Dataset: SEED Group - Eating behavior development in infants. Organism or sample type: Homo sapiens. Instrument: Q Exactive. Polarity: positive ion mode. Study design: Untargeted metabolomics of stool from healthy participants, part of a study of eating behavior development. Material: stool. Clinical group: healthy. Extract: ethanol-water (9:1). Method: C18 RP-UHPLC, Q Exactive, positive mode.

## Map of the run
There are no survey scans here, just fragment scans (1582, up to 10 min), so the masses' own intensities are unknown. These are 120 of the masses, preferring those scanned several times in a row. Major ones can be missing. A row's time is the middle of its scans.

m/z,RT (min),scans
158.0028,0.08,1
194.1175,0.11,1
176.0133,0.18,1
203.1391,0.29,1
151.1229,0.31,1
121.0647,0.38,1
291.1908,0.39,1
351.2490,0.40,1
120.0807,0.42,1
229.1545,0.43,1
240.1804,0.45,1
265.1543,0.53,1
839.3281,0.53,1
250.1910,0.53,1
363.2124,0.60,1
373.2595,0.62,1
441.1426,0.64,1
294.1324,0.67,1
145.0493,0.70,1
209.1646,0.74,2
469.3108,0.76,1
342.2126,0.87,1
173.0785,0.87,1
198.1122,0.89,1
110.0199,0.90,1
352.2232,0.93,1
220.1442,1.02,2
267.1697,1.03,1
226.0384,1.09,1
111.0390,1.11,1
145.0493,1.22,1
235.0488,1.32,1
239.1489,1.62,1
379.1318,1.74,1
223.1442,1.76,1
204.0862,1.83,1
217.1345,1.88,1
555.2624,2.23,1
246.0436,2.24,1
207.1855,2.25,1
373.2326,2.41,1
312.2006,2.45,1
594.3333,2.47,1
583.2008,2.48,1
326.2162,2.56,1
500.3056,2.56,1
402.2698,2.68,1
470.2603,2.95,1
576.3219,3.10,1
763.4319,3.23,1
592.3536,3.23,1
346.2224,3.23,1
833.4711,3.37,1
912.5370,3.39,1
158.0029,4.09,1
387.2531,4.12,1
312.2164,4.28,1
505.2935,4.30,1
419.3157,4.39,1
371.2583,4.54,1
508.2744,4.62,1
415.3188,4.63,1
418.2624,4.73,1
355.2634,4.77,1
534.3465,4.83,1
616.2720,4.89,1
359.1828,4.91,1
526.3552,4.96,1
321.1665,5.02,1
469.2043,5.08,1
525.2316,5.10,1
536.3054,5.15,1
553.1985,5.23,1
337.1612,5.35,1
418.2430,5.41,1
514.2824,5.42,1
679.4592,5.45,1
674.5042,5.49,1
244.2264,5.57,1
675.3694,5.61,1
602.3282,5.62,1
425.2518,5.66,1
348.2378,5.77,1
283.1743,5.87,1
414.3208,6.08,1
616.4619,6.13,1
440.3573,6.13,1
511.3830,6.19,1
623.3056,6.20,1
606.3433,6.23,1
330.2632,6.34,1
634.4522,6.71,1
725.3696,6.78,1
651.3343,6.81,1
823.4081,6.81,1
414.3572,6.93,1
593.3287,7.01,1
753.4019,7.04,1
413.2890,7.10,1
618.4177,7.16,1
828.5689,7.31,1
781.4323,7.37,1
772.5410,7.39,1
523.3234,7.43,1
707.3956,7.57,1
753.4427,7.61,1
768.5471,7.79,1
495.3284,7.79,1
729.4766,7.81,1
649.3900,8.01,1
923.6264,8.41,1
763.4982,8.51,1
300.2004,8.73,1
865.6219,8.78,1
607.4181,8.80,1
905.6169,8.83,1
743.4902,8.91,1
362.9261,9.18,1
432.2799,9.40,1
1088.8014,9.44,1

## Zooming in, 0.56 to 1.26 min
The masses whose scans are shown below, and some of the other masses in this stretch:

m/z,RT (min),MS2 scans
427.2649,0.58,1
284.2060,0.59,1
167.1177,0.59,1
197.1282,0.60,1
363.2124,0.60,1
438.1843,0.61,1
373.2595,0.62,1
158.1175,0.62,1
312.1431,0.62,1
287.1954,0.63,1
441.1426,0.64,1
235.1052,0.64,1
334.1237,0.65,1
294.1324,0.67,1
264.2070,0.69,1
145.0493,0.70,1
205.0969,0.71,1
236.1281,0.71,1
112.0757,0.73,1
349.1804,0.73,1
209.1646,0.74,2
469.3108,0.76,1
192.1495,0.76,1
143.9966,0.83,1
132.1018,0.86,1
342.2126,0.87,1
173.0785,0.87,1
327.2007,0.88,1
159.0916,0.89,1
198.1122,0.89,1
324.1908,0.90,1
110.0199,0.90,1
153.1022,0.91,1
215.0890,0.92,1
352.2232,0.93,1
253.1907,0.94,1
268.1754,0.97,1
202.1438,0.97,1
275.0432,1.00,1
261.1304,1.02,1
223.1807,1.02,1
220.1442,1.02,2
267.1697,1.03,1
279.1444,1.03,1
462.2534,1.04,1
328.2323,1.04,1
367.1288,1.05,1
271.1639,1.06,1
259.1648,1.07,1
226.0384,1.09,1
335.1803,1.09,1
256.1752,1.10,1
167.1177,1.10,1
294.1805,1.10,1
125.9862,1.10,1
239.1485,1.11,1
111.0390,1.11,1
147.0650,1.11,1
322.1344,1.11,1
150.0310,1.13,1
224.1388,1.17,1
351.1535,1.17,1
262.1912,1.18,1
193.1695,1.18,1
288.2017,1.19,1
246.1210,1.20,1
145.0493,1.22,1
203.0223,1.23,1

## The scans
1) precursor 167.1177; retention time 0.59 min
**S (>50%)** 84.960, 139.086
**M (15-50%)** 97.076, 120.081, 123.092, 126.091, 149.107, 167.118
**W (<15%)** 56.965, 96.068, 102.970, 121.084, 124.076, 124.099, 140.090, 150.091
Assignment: Ion C9H15N2O+, likely [M+H]+ of C9H14N2O; structure open.
Peaks:
97.076 = C5H9N2+ (loss of C4H6O)
120.081 = C8H10N+ (loss of CH5NO)
123.092 = C7H11N2+ (loss of C2H4O)
124.076 = C7H10NO+ (loss of C2H5N)
126.091 = C7H12NO+ (loss of C2H3N)
139.086 = C7H11N2O+ (loss of C2H4)
149.107 = C9H13N2+ (loss of H2O)
150.091 = C9H12NO+ (loss of NH3)
167.118 = precursor

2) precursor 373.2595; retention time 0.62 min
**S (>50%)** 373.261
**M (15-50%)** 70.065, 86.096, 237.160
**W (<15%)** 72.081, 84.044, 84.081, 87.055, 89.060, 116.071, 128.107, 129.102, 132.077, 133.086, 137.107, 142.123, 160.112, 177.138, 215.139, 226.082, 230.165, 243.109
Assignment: Small ions: 160.112 C11H14N+, 142.123 C8H16NO+, 137.107 C8H13N2+, 129.102 C6H13N2O+, 116.071 C5H10NO2+, 89.060 C4H9O2+, 87.055 C3H7N2O+, 86.096 C5H12N+, 84.081 C5H10N+, 84.044 C4H6NO+, 72.081 C4H10N+, 70.065 C4H8N+. Often a marker: 89.060 (polyethylene glycol unit), 86.096 (leucine or isoleucine immonium), 84.081 (lysine or pipecolate immonium); isomers are possible. No formula scored well. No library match.

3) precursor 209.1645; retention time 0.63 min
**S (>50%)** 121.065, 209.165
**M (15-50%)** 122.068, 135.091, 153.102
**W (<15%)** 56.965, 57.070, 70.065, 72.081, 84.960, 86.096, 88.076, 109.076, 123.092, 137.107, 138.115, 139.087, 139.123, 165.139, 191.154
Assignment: Ion C12H21N2O+, likely [M+H]+ of C12H20N2O; structure open.
Peaks:
57.070 = C4H9+
70.065 = C4H8N+
72.081 = C4H10N+
86.096 = C5H12N+
88.076 = C4H10NO+
109.076 = C6H9N2+
121.065 = C8H9O+ (loss of C4H12N2)
123.092 = C7H11N2+ (loss of C5H10O)
135.091 = C8H11N2+ (loss of C4H10O)
137.107 = C8H13N2+ (loss of C4H8O)
139.087 = C7H11N2O+ (loss of C5H10)
139.123 = C8H15N2+ (loss of C4H6O)
153.102 = C8H13N2O+ (loss of C4H8)
165.139 = C10H17N2+ (loss of C2H4O)
191.154 = C12H19N2+ (loss of H2O)
209.165 = precursor

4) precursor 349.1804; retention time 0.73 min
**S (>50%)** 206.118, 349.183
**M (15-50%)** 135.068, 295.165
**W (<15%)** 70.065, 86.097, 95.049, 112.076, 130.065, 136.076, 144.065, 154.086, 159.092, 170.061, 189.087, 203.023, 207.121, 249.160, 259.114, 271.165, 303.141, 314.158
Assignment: Small ions: 159.092 C10H11N2+, 144.065 C6H10NO3+, 136.076 C8H10NO+, 130.065 C9H8N+, 112.076 C6H10NO+, 95.049 C6H7O+, 86.097 C5H12N+, 70.065 C4H8N+. No formula scored well. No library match.

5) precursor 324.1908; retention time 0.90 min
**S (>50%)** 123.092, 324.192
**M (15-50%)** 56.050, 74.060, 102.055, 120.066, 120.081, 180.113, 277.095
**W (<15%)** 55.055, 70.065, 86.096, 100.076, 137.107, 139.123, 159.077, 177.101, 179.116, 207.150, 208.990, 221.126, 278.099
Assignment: Ion formula probably C16H26N3O4+.
Peaks:
55.055 = C4H7+
56.050 = C3H6N+
70.065 = C4H8N+
74.060 = C3H8NO+
86.096 = C5H12N+
100.076 = C5H10NO+
102.055 = C4H8NO2+
120.066 = C4H10NO3+
120.081 = C8H10N+
123.092 = C7H11N2+
137.107 = C8H13N2+
139.123 = C8H15N2+
159.077 = C6H11N2O3+
177.101 = C10H13N2O+
180.113 = C9H14N3O+
207.150 = C12H19N2O+
324.192 = precursor

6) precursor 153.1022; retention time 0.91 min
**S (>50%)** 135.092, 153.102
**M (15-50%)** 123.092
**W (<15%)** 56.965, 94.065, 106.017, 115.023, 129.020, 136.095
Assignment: Ion formula C8H13N2O+; adduct and structure open.
Peaks:
94.065 = C6H8N+ (loss of C2H5NO)
123.092 = C7H11N2+ (loss of CH2O)
135.092 = C8H11N2+ (loss of H2O)
153.102 = precursor

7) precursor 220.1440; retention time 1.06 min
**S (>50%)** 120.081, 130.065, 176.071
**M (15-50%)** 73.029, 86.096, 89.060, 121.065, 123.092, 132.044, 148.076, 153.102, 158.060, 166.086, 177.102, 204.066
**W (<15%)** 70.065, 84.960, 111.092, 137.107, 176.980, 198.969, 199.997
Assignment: Ion C12H18N3O+, likely [M+H]+ of C12H17N3O; structure open. A better scan would help confirm this.
Peaks:
70.065 = C4H8N+
86.096 = C5H12N+
111.092 = C6H11N2+
120.081 = C8H10N+
121.065 = C8H9O+ (loss of C4H9N3)
123.092 = C7H11N2+ (loss of C5H7NO)
130.065 = C9H8N+ (loss of C3H10N2O)
132.044 = C8H6NO+ (loss of C4H12N2)
137.107 = C8H13N2+ (loss of C4H5NO)
148.076 = C9H10NO+ (loss of C3H8N2)
153.102 = C8H13N2O+ (loss of C4H5N)
177.102 = C10H13N2O+ (loss of C2H5N)

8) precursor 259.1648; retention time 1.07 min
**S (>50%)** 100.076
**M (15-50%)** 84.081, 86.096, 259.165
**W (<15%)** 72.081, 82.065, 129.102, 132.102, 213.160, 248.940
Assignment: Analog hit: Thr-Ile | CCC(C)C(NC(=O)C(N)C(C)O)C(=O)O | [M+H]+ | delta +26.0157 | +C2H2. So [M+H]+ of C12H22N2O4. Reads as C2H2 more (two carbons and a double bond). The formula is firmer than the structure.
Peaks:
72.081 = C4H10N+
82.065 = C5H8N+
84.081 = C5H10N+
86.096 = C5H12N+
100.076 = C5H10NO+
129.102 = C6H13N2O+
132.102 = C6H14NO2+
213.160 = C11H21N2O2+ (loss of CH2O2)
259.165 = precursor

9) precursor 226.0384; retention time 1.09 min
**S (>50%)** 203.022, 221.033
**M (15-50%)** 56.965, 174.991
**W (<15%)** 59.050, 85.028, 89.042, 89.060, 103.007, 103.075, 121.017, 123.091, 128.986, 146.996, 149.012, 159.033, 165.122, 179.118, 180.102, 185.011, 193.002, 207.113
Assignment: Reads as metal adduct ion.

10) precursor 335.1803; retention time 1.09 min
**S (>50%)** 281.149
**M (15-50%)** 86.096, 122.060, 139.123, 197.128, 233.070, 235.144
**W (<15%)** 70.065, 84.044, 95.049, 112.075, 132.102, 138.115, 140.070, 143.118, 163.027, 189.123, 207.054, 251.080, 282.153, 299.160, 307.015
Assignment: Precursor loses 2 H2O to 299.160, 3 H2O to 281.149, C6H10O4 to 189.123. Small ions: 143.118 C7H15N2O+, 139.123 C8H15N2+, 132.102 C6H14NO2+, 122.060 C7H8NO+, 95.049 C6H7O+, 86.096 C5H12N+, 84.044 C4H6NO+, 70.065 C4H8N+. Often a marker: 86.096 (leucine or isoleucine immonium); isomers are possible. Ranked ion formulas (unconfirmed): C14H27N2O7+, score 0.09. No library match.

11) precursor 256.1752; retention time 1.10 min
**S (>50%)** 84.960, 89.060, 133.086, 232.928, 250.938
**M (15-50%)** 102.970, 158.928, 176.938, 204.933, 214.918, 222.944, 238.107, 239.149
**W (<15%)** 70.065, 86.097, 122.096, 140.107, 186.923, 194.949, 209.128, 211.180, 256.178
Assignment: Ion formula C10H26NO6+; adduct and structure open. Much of the strong signal is not assigned to this ion.

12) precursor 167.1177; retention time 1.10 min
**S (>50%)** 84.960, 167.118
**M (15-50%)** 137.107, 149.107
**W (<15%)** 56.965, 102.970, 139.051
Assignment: Ion formula C9H15N2O+; adduct and structure open. A better scan would help confirm this. Much of the strong signal is not assigned to this ion.

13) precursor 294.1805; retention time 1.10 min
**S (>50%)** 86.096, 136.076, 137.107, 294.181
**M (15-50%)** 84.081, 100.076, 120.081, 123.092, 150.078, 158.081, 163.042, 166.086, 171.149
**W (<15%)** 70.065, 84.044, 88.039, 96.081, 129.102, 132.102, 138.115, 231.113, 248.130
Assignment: Ion formula probably C15H24N3O3+.
Peaks:
70.065 = C4H8N+
84.044 = C4H6NO+
84.081 = C5H10N+
86.096 = C5H12N+
88.039 = C3H6NO2+
96.081 = C6H10N+
100.076 = C5H10NO+
120.081 = C8H10N+
123.092 = C7H11N2+
129.102 = C6H13N2O+
132.102 = C6H14NO2+
136.076 = C8H10NO+
137.107 = C8H13N2+
158.081 = C7H12NO3+
166.086 = C9H12NO2+
171.149 = C9H19N2O+
231.113 = C13H15N2O2+
294.181 = precursor

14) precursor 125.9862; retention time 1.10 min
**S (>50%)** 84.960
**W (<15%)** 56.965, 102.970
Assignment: Probably not a sample metabolite as such: calcium adduct ion, CaC3H4NO2+.

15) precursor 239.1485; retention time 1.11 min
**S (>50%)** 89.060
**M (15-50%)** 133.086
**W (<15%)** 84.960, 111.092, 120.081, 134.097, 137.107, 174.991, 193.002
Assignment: [M+H]+ of C10H22O6, probably pentaethylene glycol, OCCOCCOCCOCCOCCO. Class: Organooxygen compounds.
Possible structures for C10H22O6 [M+H]+ (probability):
pentaethylene glycol, OCCOCCOCCOCCOCCO, p=82%
none of these, p=18%
Peaks:
89.060 = C4H9O2+

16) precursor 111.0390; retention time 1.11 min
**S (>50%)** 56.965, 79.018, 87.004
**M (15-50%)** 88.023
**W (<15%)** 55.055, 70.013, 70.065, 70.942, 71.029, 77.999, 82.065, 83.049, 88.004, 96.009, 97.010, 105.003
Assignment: No formula scored well. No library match.

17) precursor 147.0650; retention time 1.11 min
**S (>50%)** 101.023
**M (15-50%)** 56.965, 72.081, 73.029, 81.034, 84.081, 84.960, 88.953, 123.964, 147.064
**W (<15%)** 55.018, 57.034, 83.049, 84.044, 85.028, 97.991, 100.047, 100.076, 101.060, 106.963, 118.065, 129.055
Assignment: Precursor loses H2O to 129.055, C2H6O to 101.023, CH2O2 + H2O to 83.049. Small ions: 129.055 C6H9O3+, 101.060 C5H9O2+, 101.023 C4H5O3+, 85.028 C4H5O2+, 84.081 C5H10N+, 84.044 C4H6NO+, 83.049 C5H7O+, 81.034 C5H5O+, 73.029 C3H5O2+, 57.034 C3H5O+, 55.018 C3H3O+. Often a marker: 84.081 (lysine or pipecolate immonium); isomers are possible. No formula scored well. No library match.

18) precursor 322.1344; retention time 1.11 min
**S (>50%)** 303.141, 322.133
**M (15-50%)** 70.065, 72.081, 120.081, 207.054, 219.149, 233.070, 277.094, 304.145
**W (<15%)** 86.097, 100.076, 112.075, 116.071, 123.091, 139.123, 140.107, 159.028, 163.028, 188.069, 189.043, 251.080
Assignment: Small ions: 139.123 C8H15N2+, 123.091 C7H11N2+, 120.081 C8H10N+, 116.071 C5H10NO2+, 100.076 C5H10NO+, 86.097 C5H12N+, 72.081 C4H10N+, 70.065 C4H8N+. Often a marker: 120.081 (phenylalanine immonium), 70.065 (proline immonium); isomers are possible. No formula scored well. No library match.

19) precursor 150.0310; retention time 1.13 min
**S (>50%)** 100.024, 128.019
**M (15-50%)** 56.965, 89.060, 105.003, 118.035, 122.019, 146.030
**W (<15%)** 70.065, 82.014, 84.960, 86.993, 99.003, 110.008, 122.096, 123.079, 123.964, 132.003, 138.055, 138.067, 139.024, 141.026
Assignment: Small ions: 89.060 C4H9O2+, 70.065 C4H8N+. Often a marker: 89.060 (polyethylene glycol unit); isomers are possible. No formula scored well. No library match.

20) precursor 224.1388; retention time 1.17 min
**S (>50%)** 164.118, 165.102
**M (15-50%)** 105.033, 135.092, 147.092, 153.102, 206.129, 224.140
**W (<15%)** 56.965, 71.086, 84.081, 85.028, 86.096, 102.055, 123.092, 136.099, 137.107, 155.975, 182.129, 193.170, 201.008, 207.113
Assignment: Ion C11H18N3O2+, likely [M+H]+ of C11H17N3O2; structure open.
Peaks:
71.086 = C5H11+
84.081 = C5H10N+
85.028 = C4H5O2+
86.096 = C5H12N+
102.055 = C4H8NO2+
105.033 = C7H5O+
123.092 = C7H11N2+
135.092 = C8H11N2+ (loss of C3H7NO2)
137.107 = C8H13N2+ (loss of C3H5NO2)
147.092 = C9H11N2+ (loss of C2H7NO2)
153.102 = C8H13N2O+ (loss of C3H5NO)
164.118 = C9H14N3+ (loss of C2H4O2)
165.102 = C9H13N2O+ (loss of C2H5NO)
182.129 = C9H16N3O+ (loss of C2H2O)
206.129 = C11H16N3O+ (loss of H2O)
207.113 = C11H15N2O2+ (loss of NH3)
224.140 = precursor

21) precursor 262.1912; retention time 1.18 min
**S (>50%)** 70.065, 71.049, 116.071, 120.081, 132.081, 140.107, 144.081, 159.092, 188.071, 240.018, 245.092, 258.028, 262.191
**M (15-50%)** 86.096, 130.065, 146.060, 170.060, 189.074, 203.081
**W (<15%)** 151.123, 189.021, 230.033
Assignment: Ion formula probably C15H24N3O+. Another ion of the same compound would help confirm this.
Peaks:
70.065 = C4H8N+
71.049 = C4H7O+
86.096 = C5H12N+
120.081 = C8H10N+
130.065 = C9H8N+
132.081 = C9H10N+
140.107 = C8H14NO+
144.081 = C10H10N+
146.060 = C9H8NO+
151.123 = C9H15N2+
159.092 = C10H11N2+
262.191 = precursor

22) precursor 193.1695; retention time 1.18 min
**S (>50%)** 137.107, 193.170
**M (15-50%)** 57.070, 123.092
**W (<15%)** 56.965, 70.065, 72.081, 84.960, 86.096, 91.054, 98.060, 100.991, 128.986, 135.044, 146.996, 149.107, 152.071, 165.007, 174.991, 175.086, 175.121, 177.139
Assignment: Ion C12H21N2+, likely [M+H]+ of C12H20N2; structure open.
Peaks:
57.070 = C4H9+
70.065 = C4H8N+
72.081 = C4H10N+
86.096 = C5H12N+
91.054 = C7H7+
123.092 = C7H11N2+ (loss of C5H10)
137.107 = C8H13N2+ (loss of C4H8)
149.107 = C9H13N2+ (loss of C3H8)
177.139 = C11H17N2+ (loss of CH4)
193.170 = precursor

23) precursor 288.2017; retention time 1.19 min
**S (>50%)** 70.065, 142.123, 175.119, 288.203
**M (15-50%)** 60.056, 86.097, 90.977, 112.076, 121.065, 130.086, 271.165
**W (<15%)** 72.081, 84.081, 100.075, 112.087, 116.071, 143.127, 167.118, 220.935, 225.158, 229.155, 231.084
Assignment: Ion C12H26N5O3+, likely [M+H]+ of C12H25N5O3; structure open. Class: Carboxylic acids and derivatives.
Peaks:
70.065 = C4H8N+
72.081 = C4H10N+
84.081 = C5H10N+
86.097 = C5H12N+
100.075 = C5H10NO+
112.076 = C6H10NO+
112.087 = C5H10N3+
116.071 = C5H10NO2+
121.065 = C8H9O+
130.086 = C6H12NO2+
142.123 = C8H16NO+
167.118 = C9H15N2O+
175.119 = C6H15N4O2+
225.158 = C10H19N5O+•
229.155 = C11H21N2O3+ (loss of CH5N3)
288.203 = precursor

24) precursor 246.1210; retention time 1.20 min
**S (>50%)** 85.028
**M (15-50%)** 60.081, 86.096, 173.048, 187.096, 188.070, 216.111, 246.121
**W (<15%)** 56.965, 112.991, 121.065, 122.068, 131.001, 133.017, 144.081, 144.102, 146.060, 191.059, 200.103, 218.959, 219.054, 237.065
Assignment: Elutes with scan 20, and together they fit one molecule, C11H17N3O2, as [M+H]+ there and [M+Na]+ here. That would make the ion C11H17N3NaO2+.
Peaks:
60.081 = C3H10N+
85.028 = C4H5O2+
86.096 = C5H12N+
121.065 = C8H9O+
122.068 = C4H9N3Na+
144.081 = C10H10N+
144.102 = C7H14NO2+
146.060 = C9H8NO+
187.096 = C10H14NNaO+•
216.111 = C10H15N3NaO+ (loss of CH2O)
246.121 = precursor

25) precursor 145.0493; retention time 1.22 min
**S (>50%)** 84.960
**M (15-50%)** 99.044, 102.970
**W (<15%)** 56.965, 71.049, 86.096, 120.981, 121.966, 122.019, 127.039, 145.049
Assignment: Ion formula probably C6H9O4+. Much of the strong signal is not assigned to this ion.

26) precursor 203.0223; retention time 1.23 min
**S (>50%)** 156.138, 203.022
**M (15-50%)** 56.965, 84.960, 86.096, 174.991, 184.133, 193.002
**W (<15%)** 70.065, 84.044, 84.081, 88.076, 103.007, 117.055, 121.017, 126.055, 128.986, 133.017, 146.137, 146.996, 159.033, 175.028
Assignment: Precursor loses CO to 175.028, C2H4 to 174.991, CO2 to 159.033, C6H10O4 to 56.965. Small ions: 126.055 C6H8NO2+, 84.044 C4H6NO+, 70.065 C4H8N+. Often a marker: 84.044 (glutamate or glutamine fragment), 70.065 (proline immonium); isomers are possible. No formula scored well. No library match.

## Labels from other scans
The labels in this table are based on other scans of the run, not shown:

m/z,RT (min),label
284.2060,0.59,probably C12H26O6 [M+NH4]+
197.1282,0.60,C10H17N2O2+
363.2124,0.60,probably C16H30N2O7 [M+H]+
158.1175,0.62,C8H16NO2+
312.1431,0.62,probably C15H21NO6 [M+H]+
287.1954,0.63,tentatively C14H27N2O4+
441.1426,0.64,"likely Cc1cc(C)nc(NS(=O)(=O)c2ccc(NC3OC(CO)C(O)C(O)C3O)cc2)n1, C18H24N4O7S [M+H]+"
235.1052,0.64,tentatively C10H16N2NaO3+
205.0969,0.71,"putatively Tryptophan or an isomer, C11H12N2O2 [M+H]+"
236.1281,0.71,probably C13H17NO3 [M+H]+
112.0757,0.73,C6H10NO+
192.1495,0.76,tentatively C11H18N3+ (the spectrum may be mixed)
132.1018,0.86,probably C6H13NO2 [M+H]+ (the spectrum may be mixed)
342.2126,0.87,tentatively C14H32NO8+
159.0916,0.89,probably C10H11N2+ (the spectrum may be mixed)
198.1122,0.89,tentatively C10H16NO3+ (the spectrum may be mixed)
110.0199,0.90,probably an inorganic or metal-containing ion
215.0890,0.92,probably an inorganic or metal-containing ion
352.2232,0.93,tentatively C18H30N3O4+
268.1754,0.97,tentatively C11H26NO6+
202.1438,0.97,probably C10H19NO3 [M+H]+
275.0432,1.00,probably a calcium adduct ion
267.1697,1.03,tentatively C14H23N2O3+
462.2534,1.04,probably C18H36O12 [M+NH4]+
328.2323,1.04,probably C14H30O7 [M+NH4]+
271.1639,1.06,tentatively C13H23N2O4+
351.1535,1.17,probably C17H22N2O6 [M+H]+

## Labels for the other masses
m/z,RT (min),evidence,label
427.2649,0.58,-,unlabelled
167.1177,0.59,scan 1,probably C9H14N2O [M+H]+
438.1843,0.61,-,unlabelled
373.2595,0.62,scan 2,unlabelled
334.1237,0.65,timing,probably [M+Na]+ of the molecule that gives 312.1431 (C15H21NO6)
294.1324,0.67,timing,probably [M+H-H2O]+ of the molecule that gives 312.1431 (C15H21NO6)
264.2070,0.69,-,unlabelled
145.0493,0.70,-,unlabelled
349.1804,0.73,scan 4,unlabelled
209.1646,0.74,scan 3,probably C12H20N2O [M+H]+
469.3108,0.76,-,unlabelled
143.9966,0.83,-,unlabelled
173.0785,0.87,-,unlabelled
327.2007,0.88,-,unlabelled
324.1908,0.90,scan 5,tentatively C16H26N3O4+
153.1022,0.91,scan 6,C8H13N2O+
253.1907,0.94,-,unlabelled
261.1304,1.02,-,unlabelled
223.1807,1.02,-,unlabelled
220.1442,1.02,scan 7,probably C12H17N3O [M+H]+
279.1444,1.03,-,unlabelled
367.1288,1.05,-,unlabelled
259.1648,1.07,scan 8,probably C12H22N2O4 [M+H]+
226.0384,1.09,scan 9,probably a metal adduct ion
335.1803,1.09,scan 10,unlabelled
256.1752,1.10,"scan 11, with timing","probably [M+NH4]+ of the molecule that gives 239.1485 (likely pentaethylene glycol), usually a lab contaminant"
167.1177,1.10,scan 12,probably C9H15N2O+ (the spectrum may be mixed)
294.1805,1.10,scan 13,tentatively C15H24N3O3+
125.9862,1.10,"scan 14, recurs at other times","probably a calcium adduct ion (perhaps background, or a peak's tail)"
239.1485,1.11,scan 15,"likely pentaethylene glycol, C10H22O6 [M+H]+, usually a lab contaminant"
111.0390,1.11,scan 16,unlabelled
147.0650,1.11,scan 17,unlabelled
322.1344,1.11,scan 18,unlabelled
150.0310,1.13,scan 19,unlabelled
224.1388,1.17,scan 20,probably C11H17N3O2 [M+H]+
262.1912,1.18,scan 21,tentatively C15H24N3O+
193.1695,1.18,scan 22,probably C12H20N2 [M+H]+
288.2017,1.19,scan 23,probably C12H25N5O3 [M+H]+
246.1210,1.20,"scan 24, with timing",probably [M+Na]+ of the molecule that gives 224.1388 (C11H17N3O2)
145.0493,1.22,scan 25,tentatively C6H9O4+ (the spectrum may be mixed)
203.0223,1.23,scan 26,unlabelled

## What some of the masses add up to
- At 0.62 min, 3 masses probably come from one molecule, C15H21NO6: 312.1431 [M+H]+, 334.1237 [M+Na]+ and 294.1324 [M+H-H2O]+.
- At 1.11 min, 2 masses probably come from one molecule, likely pentaethylene glycol (C10H22O6), usually a lab contaminant: 239.1485 [M+H]+ and 256.1752 [M+NH4]+.
- At 1.17 min, 2 masses probably come from one molecule, C11H17N3O2: 224.1388 [M+H]+ and 246.1210 [M+Na]+.